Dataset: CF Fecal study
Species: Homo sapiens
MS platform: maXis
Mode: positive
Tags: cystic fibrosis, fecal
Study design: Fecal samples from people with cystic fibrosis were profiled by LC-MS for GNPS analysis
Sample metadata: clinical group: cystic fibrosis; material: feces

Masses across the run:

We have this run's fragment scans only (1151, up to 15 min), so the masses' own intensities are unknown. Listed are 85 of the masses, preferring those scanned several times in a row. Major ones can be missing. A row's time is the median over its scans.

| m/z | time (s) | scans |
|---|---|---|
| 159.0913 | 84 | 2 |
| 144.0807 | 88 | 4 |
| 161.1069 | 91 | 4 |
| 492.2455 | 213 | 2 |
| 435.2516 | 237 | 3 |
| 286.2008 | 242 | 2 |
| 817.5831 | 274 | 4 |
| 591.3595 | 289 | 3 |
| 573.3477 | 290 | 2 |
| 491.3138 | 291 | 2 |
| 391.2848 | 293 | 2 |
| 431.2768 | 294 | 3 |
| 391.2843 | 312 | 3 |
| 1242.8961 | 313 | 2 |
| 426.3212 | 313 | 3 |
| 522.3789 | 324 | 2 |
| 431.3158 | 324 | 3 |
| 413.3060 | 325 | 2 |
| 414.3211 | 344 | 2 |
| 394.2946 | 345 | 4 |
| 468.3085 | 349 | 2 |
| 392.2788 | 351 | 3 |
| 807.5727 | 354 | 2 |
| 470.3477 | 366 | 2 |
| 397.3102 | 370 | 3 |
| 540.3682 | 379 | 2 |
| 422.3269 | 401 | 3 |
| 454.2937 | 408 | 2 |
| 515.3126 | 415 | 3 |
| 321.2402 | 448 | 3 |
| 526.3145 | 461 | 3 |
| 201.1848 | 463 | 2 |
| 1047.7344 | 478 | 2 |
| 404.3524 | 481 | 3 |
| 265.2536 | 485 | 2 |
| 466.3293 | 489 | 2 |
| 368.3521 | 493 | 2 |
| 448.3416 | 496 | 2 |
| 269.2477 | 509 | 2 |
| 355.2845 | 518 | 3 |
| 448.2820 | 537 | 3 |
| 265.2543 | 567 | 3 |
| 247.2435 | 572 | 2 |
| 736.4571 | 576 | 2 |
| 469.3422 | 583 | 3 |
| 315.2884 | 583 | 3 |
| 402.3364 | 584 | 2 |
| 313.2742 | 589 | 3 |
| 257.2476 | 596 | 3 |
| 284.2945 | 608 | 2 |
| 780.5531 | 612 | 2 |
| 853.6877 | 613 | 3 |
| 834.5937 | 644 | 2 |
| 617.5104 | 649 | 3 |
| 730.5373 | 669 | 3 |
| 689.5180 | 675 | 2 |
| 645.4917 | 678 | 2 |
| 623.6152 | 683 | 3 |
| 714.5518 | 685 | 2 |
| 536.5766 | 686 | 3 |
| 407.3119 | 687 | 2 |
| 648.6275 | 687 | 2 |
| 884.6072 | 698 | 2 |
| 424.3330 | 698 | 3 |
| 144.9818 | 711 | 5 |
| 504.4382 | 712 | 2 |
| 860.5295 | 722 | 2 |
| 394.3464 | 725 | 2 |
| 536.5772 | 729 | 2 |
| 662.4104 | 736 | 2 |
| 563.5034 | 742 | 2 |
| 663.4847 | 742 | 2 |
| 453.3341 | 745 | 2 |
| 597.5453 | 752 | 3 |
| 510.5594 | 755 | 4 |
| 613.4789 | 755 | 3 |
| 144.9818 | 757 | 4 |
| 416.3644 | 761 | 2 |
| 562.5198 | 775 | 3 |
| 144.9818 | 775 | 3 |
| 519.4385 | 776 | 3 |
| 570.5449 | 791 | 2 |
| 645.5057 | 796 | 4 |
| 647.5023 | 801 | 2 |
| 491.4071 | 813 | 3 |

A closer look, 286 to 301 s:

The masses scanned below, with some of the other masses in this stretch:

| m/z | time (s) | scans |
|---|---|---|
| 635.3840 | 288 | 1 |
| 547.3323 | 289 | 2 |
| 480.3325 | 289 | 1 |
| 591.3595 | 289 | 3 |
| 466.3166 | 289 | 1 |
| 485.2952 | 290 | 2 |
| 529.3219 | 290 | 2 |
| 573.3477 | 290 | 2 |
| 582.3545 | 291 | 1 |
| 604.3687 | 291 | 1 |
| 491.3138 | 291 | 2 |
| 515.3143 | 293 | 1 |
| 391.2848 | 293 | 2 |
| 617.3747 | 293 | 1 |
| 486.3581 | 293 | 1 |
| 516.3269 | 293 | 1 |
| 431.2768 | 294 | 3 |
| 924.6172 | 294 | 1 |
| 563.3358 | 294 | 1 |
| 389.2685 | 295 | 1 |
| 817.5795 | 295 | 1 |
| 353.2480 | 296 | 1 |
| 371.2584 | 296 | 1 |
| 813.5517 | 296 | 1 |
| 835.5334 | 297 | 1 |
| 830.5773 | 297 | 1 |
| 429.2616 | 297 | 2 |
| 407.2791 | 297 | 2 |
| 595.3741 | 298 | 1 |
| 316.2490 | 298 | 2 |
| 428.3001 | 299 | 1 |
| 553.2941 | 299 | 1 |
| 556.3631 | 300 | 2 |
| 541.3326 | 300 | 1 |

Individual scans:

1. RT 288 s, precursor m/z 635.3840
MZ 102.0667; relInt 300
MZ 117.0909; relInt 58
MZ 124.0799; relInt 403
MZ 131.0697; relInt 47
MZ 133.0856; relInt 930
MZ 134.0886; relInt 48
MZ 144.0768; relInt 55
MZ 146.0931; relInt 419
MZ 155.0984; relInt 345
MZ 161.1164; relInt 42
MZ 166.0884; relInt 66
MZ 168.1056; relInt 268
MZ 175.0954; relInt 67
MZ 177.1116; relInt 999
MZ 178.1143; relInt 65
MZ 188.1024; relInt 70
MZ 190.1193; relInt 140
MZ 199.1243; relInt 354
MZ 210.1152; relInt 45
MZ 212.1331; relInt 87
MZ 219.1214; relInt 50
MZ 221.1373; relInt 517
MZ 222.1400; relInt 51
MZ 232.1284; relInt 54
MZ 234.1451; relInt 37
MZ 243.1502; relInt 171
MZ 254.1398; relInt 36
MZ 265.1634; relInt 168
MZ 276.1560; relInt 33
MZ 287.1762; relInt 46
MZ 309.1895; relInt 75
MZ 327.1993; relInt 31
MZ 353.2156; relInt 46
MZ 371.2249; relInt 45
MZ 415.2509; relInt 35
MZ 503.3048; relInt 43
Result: Likely HO-PEG14-OH, OCCOCCOCCOCCOCCOCCOCCOCCOCCOCCOCCOCCOCCOCCO (C28H58O15, [M+H]+). Confidence 0.75.
Peak assignments: m/z 117.0909 C6H13O2+; m/z 131.0697 C6H11O3+; m/z 133.0856 C6H13O3+ (piece *CCOCCOCCO); m/z 161.1164 C8H17O3+; m/z 175.0954 C8H15O4+; m/z 177.1116 C8H17O4+ (piece *CCOCCOCCOCCO); m/z 219.1214 C10H19O5+; m/z 221.1373 C10H21O5+ (piece *CCOCCOCCOCCOCCO); m/z 265.1634 C12H25O6+ (piece *CCOCCOCCOCCOCCOCCO); m/z 309.1895 C14H29O7+ (piece *CCOCCOCCOCCOCCOCCOCCO); m/z 353.2156 C16H33O8+ (piece *CCOCCOCCOCCOCCOCCOCCOCCO); m/z 371.2249 C16H35O9+ (piece *OCCOCCOCCOCCOCCOCCOCCOCCO); m/z 503.3048 C22H47O12+ (piece *OCCOCCOCCOCCOCCOCCOCCOCCOCCOCCOCCO)
Chance of each structure for C28H58O15 [M+H]+: HO-PEG14-OH, OCCOCCOCCOCCOCCOCCOCCOCCOCCOCCOCCOCCOCCOCCO, p=0.75; none of these, p=0.25

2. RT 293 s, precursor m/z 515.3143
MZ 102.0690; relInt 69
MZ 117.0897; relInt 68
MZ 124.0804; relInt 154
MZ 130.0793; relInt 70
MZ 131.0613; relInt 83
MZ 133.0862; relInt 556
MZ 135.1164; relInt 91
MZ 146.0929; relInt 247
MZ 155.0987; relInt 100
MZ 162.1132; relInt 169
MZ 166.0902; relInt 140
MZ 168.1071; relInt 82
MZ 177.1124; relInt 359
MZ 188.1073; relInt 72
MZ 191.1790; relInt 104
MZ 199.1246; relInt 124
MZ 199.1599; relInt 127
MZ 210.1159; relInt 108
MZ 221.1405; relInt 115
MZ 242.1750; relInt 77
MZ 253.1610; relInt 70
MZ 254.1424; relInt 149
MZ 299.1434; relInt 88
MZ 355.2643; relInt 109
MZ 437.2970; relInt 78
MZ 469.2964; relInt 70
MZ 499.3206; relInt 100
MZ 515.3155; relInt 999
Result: Small ions: 135.1164 C10H15+, 133.0862 C6H13O3+. Possible markers: 133.0862 (polyethylene glycol unit). Formula: undetermined. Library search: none.

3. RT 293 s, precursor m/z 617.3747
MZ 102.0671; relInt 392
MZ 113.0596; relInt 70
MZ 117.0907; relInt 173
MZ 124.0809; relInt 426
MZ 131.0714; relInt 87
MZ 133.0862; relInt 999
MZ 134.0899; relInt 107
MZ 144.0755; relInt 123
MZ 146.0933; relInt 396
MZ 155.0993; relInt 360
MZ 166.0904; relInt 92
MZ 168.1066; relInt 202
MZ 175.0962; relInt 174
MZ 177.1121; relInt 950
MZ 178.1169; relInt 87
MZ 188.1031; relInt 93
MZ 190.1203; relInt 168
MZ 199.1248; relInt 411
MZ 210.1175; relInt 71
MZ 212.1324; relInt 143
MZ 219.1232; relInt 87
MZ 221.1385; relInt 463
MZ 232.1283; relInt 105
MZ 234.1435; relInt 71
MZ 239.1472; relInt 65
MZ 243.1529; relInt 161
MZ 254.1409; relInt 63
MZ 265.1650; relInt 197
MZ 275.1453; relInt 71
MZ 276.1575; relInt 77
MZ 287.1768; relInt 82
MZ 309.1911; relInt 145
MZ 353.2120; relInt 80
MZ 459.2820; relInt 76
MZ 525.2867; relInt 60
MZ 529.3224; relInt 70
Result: Elutes with scan 1, and the two masses fit one molecule, C28H58O15, as [M+H]+ there and [M+H-H2O]+ here. That would make the ion C28H57O14+.
Peak assignments: m/z 113.0596 C6H9O2+; m/z 117.0907 C6H13O2+; m/z 133.0862 C6H13O3+; m/z 175.0962 C8H15O4+; m/z 177.1121 C8H17O4+; m/z 219.1232 C10H19O5+; m/z 221.1385 C10H21O5+; m/z 239.1472 C10H23O6+; m/z 265.1650 C12H25O6+; m/z 309.1911 C14H29O7+; m/z 529.3224 C24H49O12+ (loss of C4H8O2)

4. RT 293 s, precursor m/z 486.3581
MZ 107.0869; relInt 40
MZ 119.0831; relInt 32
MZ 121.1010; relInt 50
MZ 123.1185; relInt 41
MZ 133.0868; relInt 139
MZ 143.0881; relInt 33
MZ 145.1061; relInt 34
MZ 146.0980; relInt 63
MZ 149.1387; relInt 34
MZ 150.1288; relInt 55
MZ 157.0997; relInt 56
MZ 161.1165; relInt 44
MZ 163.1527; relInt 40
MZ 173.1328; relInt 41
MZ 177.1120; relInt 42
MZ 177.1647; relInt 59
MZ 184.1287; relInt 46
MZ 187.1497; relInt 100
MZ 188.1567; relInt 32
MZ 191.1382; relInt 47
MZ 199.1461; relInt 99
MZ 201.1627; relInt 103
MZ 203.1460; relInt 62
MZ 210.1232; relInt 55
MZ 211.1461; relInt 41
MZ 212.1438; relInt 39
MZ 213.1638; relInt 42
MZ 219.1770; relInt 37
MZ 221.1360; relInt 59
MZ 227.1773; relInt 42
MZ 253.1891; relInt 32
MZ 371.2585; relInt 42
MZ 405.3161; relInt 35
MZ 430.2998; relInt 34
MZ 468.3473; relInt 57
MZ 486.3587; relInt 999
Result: Tentative composition C30H48NO4+.

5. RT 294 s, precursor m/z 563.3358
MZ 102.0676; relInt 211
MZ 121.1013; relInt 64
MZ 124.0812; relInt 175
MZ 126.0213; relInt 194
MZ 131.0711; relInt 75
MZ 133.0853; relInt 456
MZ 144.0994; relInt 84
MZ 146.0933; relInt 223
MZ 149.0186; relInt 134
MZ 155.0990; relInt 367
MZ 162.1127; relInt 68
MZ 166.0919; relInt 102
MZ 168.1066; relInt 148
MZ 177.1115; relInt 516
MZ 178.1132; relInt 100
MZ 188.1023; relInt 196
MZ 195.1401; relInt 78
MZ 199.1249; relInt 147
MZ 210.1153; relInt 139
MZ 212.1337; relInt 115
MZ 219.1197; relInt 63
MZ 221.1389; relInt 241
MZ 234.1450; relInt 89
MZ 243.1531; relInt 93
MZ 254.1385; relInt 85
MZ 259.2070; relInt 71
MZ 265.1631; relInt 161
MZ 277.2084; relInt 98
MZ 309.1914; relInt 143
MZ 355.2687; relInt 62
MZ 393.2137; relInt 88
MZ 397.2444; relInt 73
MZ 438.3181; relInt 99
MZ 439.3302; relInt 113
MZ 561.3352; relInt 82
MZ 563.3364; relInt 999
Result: Small ions: 162.1127 C7H16NO3+, 121.1013 C9H13+. Formula: undetermined. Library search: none.

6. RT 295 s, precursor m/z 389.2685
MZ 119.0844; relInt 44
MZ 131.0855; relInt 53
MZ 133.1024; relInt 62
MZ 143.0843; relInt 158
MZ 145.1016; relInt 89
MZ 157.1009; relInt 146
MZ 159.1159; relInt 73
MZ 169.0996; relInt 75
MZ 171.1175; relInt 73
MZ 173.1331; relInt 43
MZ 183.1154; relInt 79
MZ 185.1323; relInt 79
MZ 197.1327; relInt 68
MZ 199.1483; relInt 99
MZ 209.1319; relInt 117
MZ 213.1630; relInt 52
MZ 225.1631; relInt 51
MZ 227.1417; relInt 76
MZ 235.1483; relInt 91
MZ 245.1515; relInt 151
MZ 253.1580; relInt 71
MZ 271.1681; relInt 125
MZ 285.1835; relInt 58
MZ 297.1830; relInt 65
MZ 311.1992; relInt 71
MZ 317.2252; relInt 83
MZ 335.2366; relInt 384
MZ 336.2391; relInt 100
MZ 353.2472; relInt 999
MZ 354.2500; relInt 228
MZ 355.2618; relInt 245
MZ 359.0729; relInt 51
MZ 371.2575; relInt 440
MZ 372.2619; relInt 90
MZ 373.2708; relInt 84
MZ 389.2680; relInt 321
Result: Ion formula C24H37O4+; adduct and structure open. Confidence 1.00.
Peak assignments: m/z 119.0844 C9H11+; m/z 131.0855 C10H11+; m/z 143.0843 C11H11+; m/z 145.1016 C11H13+; m/z 157.1009 C12H13+; m/z 159.1159 C12H15+; m/z 171.1175 C13H15+; m/z 173.1331 C13H17+; m/z 185.1323 C14H17+; m/z 197.1327 C15H17+ (loss of C9H20O4); m/z 199.1483 C15H19+ (loss of C9H18O4); m/z 209.1319 C16H17+; m/z 213.1630 C16H21+ (loss of C8H16O4); m/z 225.1631 C17H21+ (loss of C7H16O4); m/z 227.1417 C16H19O+ (loss of C8H18O3); m/z 271.1681 C18H23O2+ (loss of C6H14O2); m/z 285.1835 C19H25O2+ (loss of C5H12O2); m/z 311.1992 C21H27O2+; m/z 317.2252 C24H29+; m/z 335.2366 C24H31O+ (loss of 3 H2O); m/z 353.2472 C24H33O2+ (loss of 2 H2O); m/z 371.2575 C24H35O3+ (loss of H2O); m/z 389.2680 C24H37O4+ (precursor)

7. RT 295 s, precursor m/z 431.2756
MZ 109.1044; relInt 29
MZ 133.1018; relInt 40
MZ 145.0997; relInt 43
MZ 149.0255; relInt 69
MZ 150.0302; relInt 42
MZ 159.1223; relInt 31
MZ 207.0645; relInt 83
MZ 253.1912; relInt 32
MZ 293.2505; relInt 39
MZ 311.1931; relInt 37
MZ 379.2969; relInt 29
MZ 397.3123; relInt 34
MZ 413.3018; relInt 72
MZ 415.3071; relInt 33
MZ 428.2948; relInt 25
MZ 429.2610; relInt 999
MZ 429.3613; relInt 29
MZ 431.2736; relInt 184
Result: Tentative composition C24H40NaO5+.

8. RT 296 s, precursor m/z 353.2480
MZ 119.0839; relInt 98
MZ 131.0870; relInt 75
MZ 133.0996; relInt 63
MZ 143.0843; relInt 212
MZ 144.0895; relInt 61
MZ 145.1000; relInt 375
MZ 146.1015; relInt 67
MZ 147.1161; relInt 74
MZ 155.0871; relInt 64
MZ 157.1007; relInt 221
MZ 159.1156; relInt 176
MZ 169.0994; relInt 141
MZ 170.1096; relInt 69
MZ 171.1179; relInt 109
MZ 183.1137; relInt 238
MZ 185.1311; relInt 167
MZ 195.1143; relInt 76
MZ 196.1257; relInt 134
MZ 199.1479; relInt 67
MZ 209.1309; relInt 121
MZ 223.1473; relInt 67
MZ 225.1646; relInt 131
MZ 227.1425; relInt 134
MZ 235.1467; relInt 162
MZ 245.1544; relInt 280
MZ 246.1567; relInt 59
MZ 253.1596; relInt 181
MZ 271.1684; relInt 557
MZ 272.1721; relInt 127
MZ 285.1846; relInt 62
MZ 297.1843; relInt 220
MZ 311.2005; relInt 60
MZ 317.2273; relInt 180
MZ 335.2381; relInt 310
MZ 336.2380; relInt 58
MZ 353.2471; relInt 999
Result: Ion formula C24H33O2+; adduct and structure open. Possibly formed in the source. Confidence 1.00.
Peak assignments: m/z 143.0843 C11H11+; m/z 145.1000 C11H13+; m/z 147.1161 C11H15+; m/z 157.1007 C12H13+ (loss of C12H20O2); m/z 159.1156 C12H15+ (loss of C12H18O2); m/z 170.1096 C13H14+•; m/z 199.1479 C15H19+ (loss of C9H14O2); m/z 223.1473 C17H19+ (loss of C7H14O2); m/z 225.1646 C17H21+ (loss of C7H12O2); m/z 227.1425 C16H19O+ (loss of C8H14O); m/z 235.1467 C18H19+ (loss of C6H14O2); m/z 245.1544 C16H21O2+ (loss of C8H12); m/z 253.1596 C18H21O+ (loss of C6H12O); m/z 271.1684 C18H23O2+ (loss of C6H10); m/z 285.1846 C19H25O2+ (loss of C5H8); m/z 297.1843 C20H25O2+ (loss of C4H8); m/z 311.2005 C21H27O2+ (loss of C3H6); m/z 317.2273 C24H29+ (loss of 2 H2O); m/z 335.2381 C24H31O+ (loss of H2O); m/z 353.2471 C24H33O2+ (precursor)

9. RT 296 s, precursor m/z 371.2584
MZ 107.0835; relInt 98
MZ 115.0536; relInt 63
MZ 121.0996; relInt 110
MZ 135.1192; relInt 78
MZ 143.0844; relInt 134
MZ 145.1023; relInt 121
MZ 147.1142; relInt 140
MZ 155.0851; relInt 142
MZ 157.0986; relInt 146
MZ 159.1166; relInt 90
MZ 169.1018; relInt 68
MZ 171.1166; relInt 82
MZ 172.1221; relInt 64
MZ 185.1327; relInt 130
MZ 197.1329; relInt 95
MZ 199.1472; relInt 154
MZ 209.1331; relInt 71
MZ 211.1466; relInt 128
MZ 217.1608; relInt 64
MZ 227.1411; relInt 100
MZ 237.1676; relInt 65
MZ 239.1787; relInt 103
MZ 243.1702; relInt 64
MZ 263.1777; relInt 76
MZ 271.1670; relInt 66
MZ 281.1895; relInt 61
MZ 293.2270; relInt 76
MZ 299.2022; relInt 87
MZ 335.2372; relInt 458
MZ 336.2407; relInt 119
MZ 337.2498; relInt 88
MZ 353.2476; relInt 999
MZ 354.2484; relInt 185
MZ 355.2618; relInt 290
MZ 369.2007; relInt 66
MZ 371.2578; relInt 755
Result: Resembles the [M+H-H2O]+ spectrum of a known compound (CC(CCC(=O)O)C1CCC2C3CC(=O)C4CC(O)CCC4(C)C3CCC12C, m/z 373.2737); the precursor differs by -H2. (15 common, 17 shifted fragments) That gives C24H35O3+. The scaffold is a hypothesis.
Peak assignments: m/z 143.0844 C11H11+; m/z 155.0851 C12H11+; m/z 159.1166 C12H15+; m/z 169.1018 C13H13+; m/z 171.1166 C13H15+; m/z 185.1327 C14H17+ (loss of C10H18O3); m/z 197.1329 C15H17+ (loss of C9H18O3); m/z 199.1472 C15H19+ (loss of C9H16O3); m/z 209.1331 C16H17+ (loss of C8H18O3); m/z 211.1466 C16H19+ (loss of C8H16O3); m/z 239.1787 C18H23+ (loss of C6H12O3); m/z 281.1895 C20H25O+ (loss of C4H10O2); m/z 335.2372 C24H31O+ (loss of 2 H2O); m/z 353.2476 C24H33O2+ (loss of H2O); m/z 371.2578 C24H35O3+ (precursor)

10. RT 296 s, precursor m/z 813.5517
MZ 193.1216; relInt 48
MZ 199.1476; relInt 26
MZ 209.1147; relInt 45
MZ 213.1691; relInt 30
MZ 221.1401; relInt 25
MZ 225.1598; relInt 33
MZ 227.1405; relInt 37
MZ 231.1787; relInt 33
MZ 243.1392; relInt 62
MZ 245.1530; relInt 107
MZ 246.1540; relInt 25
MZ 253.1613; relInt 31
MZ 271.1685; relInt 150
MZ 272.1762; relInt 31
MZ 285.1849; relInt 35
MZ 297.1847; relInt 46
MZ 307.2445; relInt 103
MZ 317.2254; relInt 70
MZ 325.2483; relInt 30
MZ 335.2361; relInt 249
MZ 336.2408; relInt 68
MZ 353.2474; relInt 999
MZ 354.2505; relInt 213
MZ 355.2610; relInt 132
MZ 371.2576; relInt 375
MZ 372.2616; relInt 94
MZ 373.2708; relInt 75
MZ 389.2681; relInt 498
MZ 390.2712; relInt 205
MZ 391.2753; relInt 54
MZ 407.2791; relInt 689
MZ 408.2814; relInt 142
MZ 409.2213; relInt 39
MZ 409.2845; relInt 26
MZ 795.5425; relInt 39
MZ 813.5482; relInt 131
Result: Ion formula C48H77O10+; adduct and structure open. Confidence 1.00. Likely class: Steroids and steroid derivatives.
Peak assignments: m/z 193.1216 C12H17O2+; m/z 245.1530 C16H21O2+; m/z 271.1685 C18H23O2+; m/z 297.1847 C20H25O2+; m/z 317.2254 C24H29+; m/z 335.2361 C24H31O+; m/z 353.2474 C24H33O2+; m/z 355.2610 C24H35O2+; m/z 371.2576 C24H35O3+; m/z 389.2681 C24H37O4+; m/z 407.2791 C24H39O5+; m/z 813.5482 C48H77O10+ (precursor)

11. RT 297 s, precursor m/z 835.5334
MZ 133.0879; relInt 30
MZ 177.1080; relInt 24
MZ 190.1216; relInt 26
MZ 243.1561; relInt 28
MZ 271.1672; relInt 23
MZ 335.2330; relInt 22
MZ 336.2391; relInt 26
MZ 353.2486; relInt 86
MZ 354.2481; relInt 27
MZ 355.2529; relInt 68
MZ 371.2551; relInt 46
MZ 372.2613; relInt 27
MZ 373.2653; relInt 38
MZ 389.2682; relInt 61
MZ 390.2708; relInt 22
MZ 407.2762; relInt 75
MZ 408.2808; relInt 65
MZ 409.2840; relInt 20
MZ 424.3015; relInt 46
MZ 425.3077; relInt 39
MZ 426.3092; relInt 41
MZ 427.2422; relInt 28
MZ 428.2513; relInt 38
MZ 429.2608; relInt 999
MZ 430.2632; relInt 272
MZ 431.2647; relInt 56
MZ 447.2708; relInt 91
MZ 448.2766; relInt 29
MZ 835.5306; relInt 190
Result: Ion formula C48H76NaO10+; adduct and structure open. Confidence 0.97.
Peak assignments: m/z 353.2486 C24H33O2+; m/z 371.2551 C22H36NaO3+; m/z 389.2682 C24H37O4+; m/z 447.2708 C24H40NaO6+; m/z 835.5306 C48H76NaO10+ (precursor)

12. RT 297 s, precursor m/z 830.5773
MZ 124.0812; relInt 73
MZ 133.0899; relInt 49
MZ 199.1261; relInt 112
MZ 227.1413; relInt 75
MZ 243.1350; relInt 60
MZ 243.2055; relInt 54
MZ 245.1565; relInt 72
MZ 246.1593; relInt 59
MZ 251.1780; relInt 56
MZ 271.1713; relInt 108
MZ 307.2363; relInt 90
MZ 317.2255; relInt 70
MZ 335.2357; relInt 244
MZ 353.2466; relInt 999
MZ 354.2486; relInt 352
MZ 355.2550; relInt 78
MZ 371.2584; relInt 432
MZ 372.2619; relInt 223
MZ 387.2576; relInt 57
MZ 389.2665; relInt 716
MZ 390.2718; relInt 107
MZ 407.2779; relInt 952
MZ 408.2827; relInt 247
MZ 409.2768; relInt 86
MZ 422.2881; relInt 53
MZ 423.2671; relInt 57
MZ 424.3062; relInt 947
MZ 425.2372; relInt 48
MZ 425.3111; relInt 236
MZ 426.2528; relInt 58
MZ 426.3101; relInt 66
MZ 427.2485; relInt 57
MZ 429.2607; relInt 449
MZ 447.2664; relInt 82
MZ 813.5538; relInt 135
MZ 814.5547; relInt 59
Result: Ion formula C48H80NO10+; adduct and structure open. Another ion of the same compound would help confirm this. Confidence 0.95.
Peak assignments: m/z 251.1780 C19H23+; m/z 317.2255 C24H29+; m/z 335.2357 C24H31O+; m/z 353.2466 C24H33O2+; m/z 371.2584 C24H35O3+; m/z 389.2665 C24H37O4+; m/z 407.2779 C24H39O5+; m/z 409.2768 C20H41O8+; m/z 422.2881 C24H40NO5+; m/z 423.2671 C31H35O+; m/z 424.3062 C24H42NO5+; m/z 425.2372 C19H37O10+; m/z 427.2485 C26H35O5+; m/z 429.2607 C26H37O5+; m/z 447.2664 C33H35O+; m/z 813.5538 C48H77O10+ (loss of NH3)

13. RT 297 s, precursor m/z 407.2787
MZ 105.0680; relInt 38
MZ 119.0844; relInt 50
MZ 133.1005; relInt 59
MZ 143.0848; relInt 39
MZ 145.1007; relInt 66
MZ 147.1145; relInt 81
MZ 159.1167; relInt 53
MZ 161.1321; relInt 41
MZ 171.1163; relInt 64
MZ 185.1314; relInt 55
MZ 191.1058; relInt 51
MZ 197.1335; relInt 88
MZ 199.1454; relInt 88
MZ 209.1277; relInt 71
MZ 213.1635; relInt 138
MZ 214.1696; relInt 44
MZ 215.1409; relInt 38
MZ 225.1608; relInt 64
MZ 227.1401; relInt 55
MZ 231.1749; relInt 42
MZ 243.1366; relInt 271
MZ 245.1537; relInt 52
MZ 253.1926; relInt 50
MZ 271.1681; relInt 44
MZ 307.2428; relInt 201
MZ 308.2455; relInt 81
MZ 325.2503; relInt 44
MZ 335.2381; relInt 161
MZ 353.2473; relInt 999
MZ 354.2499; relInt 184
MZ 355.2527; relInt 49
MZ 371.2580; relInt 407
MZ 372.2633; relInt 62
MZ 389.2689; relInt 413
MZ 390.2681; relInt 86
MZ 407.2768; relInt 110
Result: Tentative: 3-alpha-7-beta-12-keto (C24H38O5, [M+H]+), CC(CCC(=O)O)C1CCC2C3C(O)CC4CC(O)CCC4(C)C3CC(=O)C12C, or a close isomer.
Peak assignments: m/z 119.0844 C9H11+; m/z 133.1005 C10H13+; m/z 143.0848 C11H11+; m/z 145.1007 C11H13+; m/z 159.1167 C12H15+; m/z 161.1321 C12H17+; m/z 171.1163 C13H15+; m/z 185.1314 C14H17+; m/z 191.1058 C12H15O2+; m/z 213.1635 C16H21+ (loss of C8H18O5); m/z 231.1749 C16H23O+ (loss of C8H16O4); m/z 245.1537 C16H21O2+ (loss of C8H18O3); m/z 307.2428 C23H31+; m/z 335.2381 C24H31O+; m/z 353.2473 C24H33O2+ (loss of 3 H2O); m/z 371.2580 C24H35O3+ (loss of 2 H2O); m/z 389.2689 C24H37O4+ (loss of H2O); m/z 407.2768 C24H39O5+ (precursor)

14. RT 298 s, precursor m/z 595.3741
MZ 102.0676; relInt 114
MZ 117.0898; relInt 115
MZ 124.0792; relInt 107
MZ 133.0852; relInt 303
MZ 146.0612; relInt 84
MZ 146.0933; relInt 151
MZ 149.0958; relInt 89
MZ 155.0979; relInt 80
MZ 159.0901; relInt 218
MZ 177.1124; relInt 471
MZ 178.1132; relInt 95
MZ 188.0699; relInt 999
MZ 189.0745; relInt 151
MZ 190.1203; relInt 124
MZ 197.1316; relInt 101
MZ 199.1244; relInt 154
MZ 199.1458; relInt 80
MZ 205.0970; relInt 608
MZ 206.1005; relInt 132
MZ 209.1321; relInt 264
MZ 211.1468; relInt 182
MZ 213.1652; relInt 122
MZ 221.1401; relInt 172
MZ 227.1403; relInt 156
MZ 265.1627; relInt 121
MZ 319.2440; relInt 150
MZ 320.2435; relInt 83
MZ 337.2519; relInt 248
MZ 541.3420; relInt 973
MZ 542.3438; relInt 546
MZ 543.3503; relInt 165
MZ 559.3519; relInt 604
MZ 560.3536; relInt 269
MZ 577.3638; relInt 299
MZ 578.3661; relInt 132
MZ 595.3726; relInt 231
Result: Likely Trp-CA, CC(CCC(=O)NC(Cc1c[nH]c2ccccc12)C(=O)O)C1CCC2C3C(O)CC4CC(O)CCC4(C)C3CC(O)C12C or a close isomer (C35H50N2O6, [M+H]+). Confidence 0.88.
Peak assignments: m/z 117.0898 C6H13O2+; m/z 149.0958 C10H13O+; m/z 188.0699 C11H10NO2+; m/z 197.1316 C15H17+; m/z 205.0970 C11H13N2O2+; m/z 209.1321 C16H17+; m/z 211.1468 C16H19+; m/z 265.1627 C12H25O6+; m/z 320.2435 C16H34NO5+; m/z 337.2519 C24H33O+; m/z 541.3420 C35H45N2O3+ (loss of 3 H2O); m/z 542.3438 C32H48NO6+ (loss of C3H3N); m/z 559.3519 C35H47N2O4+ (loss of 2 H2O); m/z 577.3638 C35H49N2O5+ (loss of H2O); m/z 595.3726 C35H51N2O6+ (precursor)
Chance of each structure for C35H50N2O6 [M+H]+: Trp-CA, CC(CCC(=O)NC(Cc1c[nH]c2ccccc12)C(=O)O)C1CCC2C3C(O)CC4CC(O)CCC4(C)C3CC(O)C12C, p=0.34; CC(CCC(=O)n1cc(CC(N)C(=O)O)c2ccccc21)C1CCC2C3C(O)CC4CC(O)CCC4(C)C3CC(O)C12C, p=0.04; none of these, p=0.62

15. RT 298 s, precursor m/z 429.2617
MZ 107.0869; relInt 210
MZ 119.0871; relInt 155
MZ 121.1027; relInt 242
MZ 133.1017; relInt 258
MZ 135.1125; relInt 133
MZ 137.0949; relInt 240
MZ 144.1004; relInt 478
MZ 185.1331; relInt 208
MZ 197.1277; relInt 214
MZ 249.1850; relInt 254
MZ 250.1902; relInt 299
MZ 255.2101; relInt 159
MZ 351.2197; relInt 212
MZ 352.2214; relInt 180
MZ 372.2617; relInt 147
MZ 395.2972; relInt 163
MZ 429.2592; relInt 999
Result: Comes out with scan 13, and the two masses fit one molecule, C24H38O5, as [M+H]+ there and [M+Na]+ here. That would make the ion C24H38NaO5+.

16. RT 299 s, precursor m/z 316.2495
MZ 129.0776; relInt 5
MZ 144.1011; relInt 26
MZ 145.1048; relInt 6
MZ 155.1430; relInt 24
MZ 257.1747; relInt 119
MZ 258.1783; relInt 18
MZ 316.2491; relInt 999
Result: Ion formula C17H34NO4+; adduct and structure open. Confidence 0.99. Likely class: Fatty Acyls.
Peak assignments: m/z 144.1011 C7H14NO2+ (loss of C10H20O2); m/z 155.1430 C10H19O+ (loss of C7H15NO3); m/z 257.1747 C14H25O4+ (loss of C3H9N); m/z 316.2491 C17H34NO4+ (precursor)

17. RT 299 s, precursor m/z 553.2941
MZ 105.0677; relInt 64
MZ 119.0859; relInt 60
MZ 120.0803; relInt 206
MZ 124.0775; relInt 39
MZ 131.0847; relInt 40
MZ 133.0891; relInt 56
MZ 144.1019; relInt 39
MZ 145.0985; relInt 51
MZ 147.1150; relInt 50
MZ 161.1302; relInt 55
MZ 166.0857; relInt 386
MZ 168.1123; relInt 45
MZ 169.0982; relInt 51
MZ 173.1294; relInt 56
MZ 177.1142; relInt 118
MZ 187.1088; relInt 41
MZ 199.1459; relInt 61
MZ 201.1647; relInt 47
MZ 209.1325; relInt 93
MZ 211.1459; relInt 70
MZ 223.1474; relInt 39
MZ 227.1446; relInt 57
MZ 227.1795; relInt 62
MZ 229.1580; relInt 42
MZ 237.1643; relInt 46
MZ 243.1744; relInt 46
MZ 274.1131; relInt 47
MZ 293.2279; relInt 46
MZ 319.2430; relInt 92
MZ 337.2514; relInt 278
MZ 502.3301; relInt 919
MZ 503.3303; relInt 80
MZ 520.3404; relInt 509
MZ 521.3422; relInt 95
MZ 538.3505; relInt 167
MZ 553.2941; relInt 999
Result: Small ions: 120.0803 C8H10N+, 119.0859 C9H11+. Possible markers: 120.0803 (phenylalanine immonium). Formula: undetermined. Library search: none.

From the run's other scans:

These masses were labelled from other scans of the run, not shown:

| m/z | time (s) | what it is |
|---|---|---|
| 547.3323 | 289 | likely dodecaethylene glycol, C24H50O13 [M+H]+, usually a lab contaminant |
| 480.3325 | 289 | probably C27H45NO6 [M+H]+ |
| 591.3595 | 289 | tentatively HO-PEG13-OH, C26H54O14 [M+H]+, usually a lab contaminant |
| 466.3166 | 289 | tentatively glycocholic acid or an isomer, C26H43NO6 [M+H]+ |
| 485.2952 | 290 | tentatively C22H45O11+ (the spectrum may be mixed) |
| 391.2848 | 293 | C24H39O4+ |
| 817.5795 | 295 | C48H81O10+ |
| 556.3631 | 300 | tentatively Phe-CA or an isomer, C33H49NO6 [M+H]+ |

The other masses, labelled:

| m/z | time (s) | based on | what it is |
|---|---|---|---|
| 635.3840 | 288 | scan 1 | likely HO-PEG14-OH, C28H58O15 [M+H]+, usually a lab contaminant |
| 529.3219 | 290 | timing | probably [M+H-H2O]+ of the molecule that gives 547.3323 (likely dodecaethylene glycol), usually a lab contaminant |
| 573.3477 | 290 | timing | probably [M+H-H2O]+ of the molecule that gives 591.3595 (tentatively HO-PEG13-OH), usually a lab contaminant |
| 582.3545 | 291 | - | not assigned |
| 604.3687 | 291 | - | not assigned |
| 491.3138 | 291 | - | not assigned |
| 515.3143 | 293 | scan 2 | not assigned |
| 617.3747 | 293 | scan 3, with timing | probably [M+H-H2O]+ of the molecule that gives 635.3840 (likely HO-PEG14-OH), usually a lab contaminant |
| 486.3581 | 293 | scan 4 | tentatively C30H48NO4+ |
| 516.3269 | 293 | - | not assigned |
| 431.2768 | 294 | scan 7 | tentatively C24H40NaO5+ |
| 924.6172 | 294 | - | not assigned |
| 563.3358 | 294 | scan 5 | not assigned |
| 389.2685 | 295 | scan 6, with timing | probably [M+H-H2O]+ of the molecule that gives 407.2791 (tentatively 3-alpha-7-beta-12-keto or an isomer) |
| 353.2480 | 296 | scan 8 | C24H33O2+ |
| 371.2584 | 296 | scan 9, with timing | probably [M+H-2H2O]+ of the molecule that gives 407.2791 (tentatively 3-alpha-7-beta-12-keto or an isomer) |
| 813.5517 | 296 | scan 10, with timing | probably [2M+H]+ of the molecule that gives 407.2791 (tentatively 3-alpha-7-beta-12-keto or an isomer) |
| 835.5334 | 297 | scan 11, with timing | probably [2M+Na]+ of the molecule that gives 407.2791 (tentatively 3-alpha-7-beta-12-keto or an isomer) |
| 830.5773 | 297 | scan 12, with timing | probably [2M+NH4]+ of the molecule that gives 407.2791 (tentatively 3-alpha-7-beta-12-keto or an isomer) |
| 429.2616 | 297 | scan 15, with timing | probably [M+Na]+ of the molecule that gives 407.2791 (tentatively 3-alpha-7-beta-12-keto or an isomer) |
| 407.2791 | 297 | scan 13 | tentatively 3-alpha-7-beta-12-keto or an isomer, C24H38O5 [M+H]+ |
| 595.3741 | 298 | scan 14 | likely Trp-CA or an isomer, C35H50N2O6 [M+H]+ |
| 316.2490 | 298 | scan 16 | C17H34NO4+ |
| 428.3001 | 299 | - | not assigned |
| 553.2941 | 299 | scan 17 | not assigned |
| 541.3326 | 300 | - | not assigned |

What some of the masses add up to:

- At 288 s, 2 masses probably come from one molecule, likely HO-PEG14-OH (C28H58O15), usually a lab contaminant: 635.3840 [M+H]+ and 617.3747 [M+H-H2O]+.
- At 289 s, 2 masses probably come from one molecule, likely dodecaethylene glycol (C24H50O13), usually a lab contaminant: 547.3323 [M+H]+ and 529.3219 [M+H-H2O]+.
- At 289 s, 2 masses probably come from one molecule, tentatively HO-PEG13-OH (C26H54O14), usually a lab contaminant: 591.3595 [M+H]+ and 573.3477 [M+H-H2O]+.
- At 297 s, 7 masses probably come from one molecule, tentatively 3-alpha-7-beta-12-keto or an isomer (C24H38O5): 407.2791 [M+H]+, 429.2616 [M+Na]+, 389.2685 [M+H-H2O]+, 371.2584 [M+H-2H2O]+, 813.5517 [2M+H]+, 835.5334 [2M+Na]+ and 830.5773 [2M+NH4]+.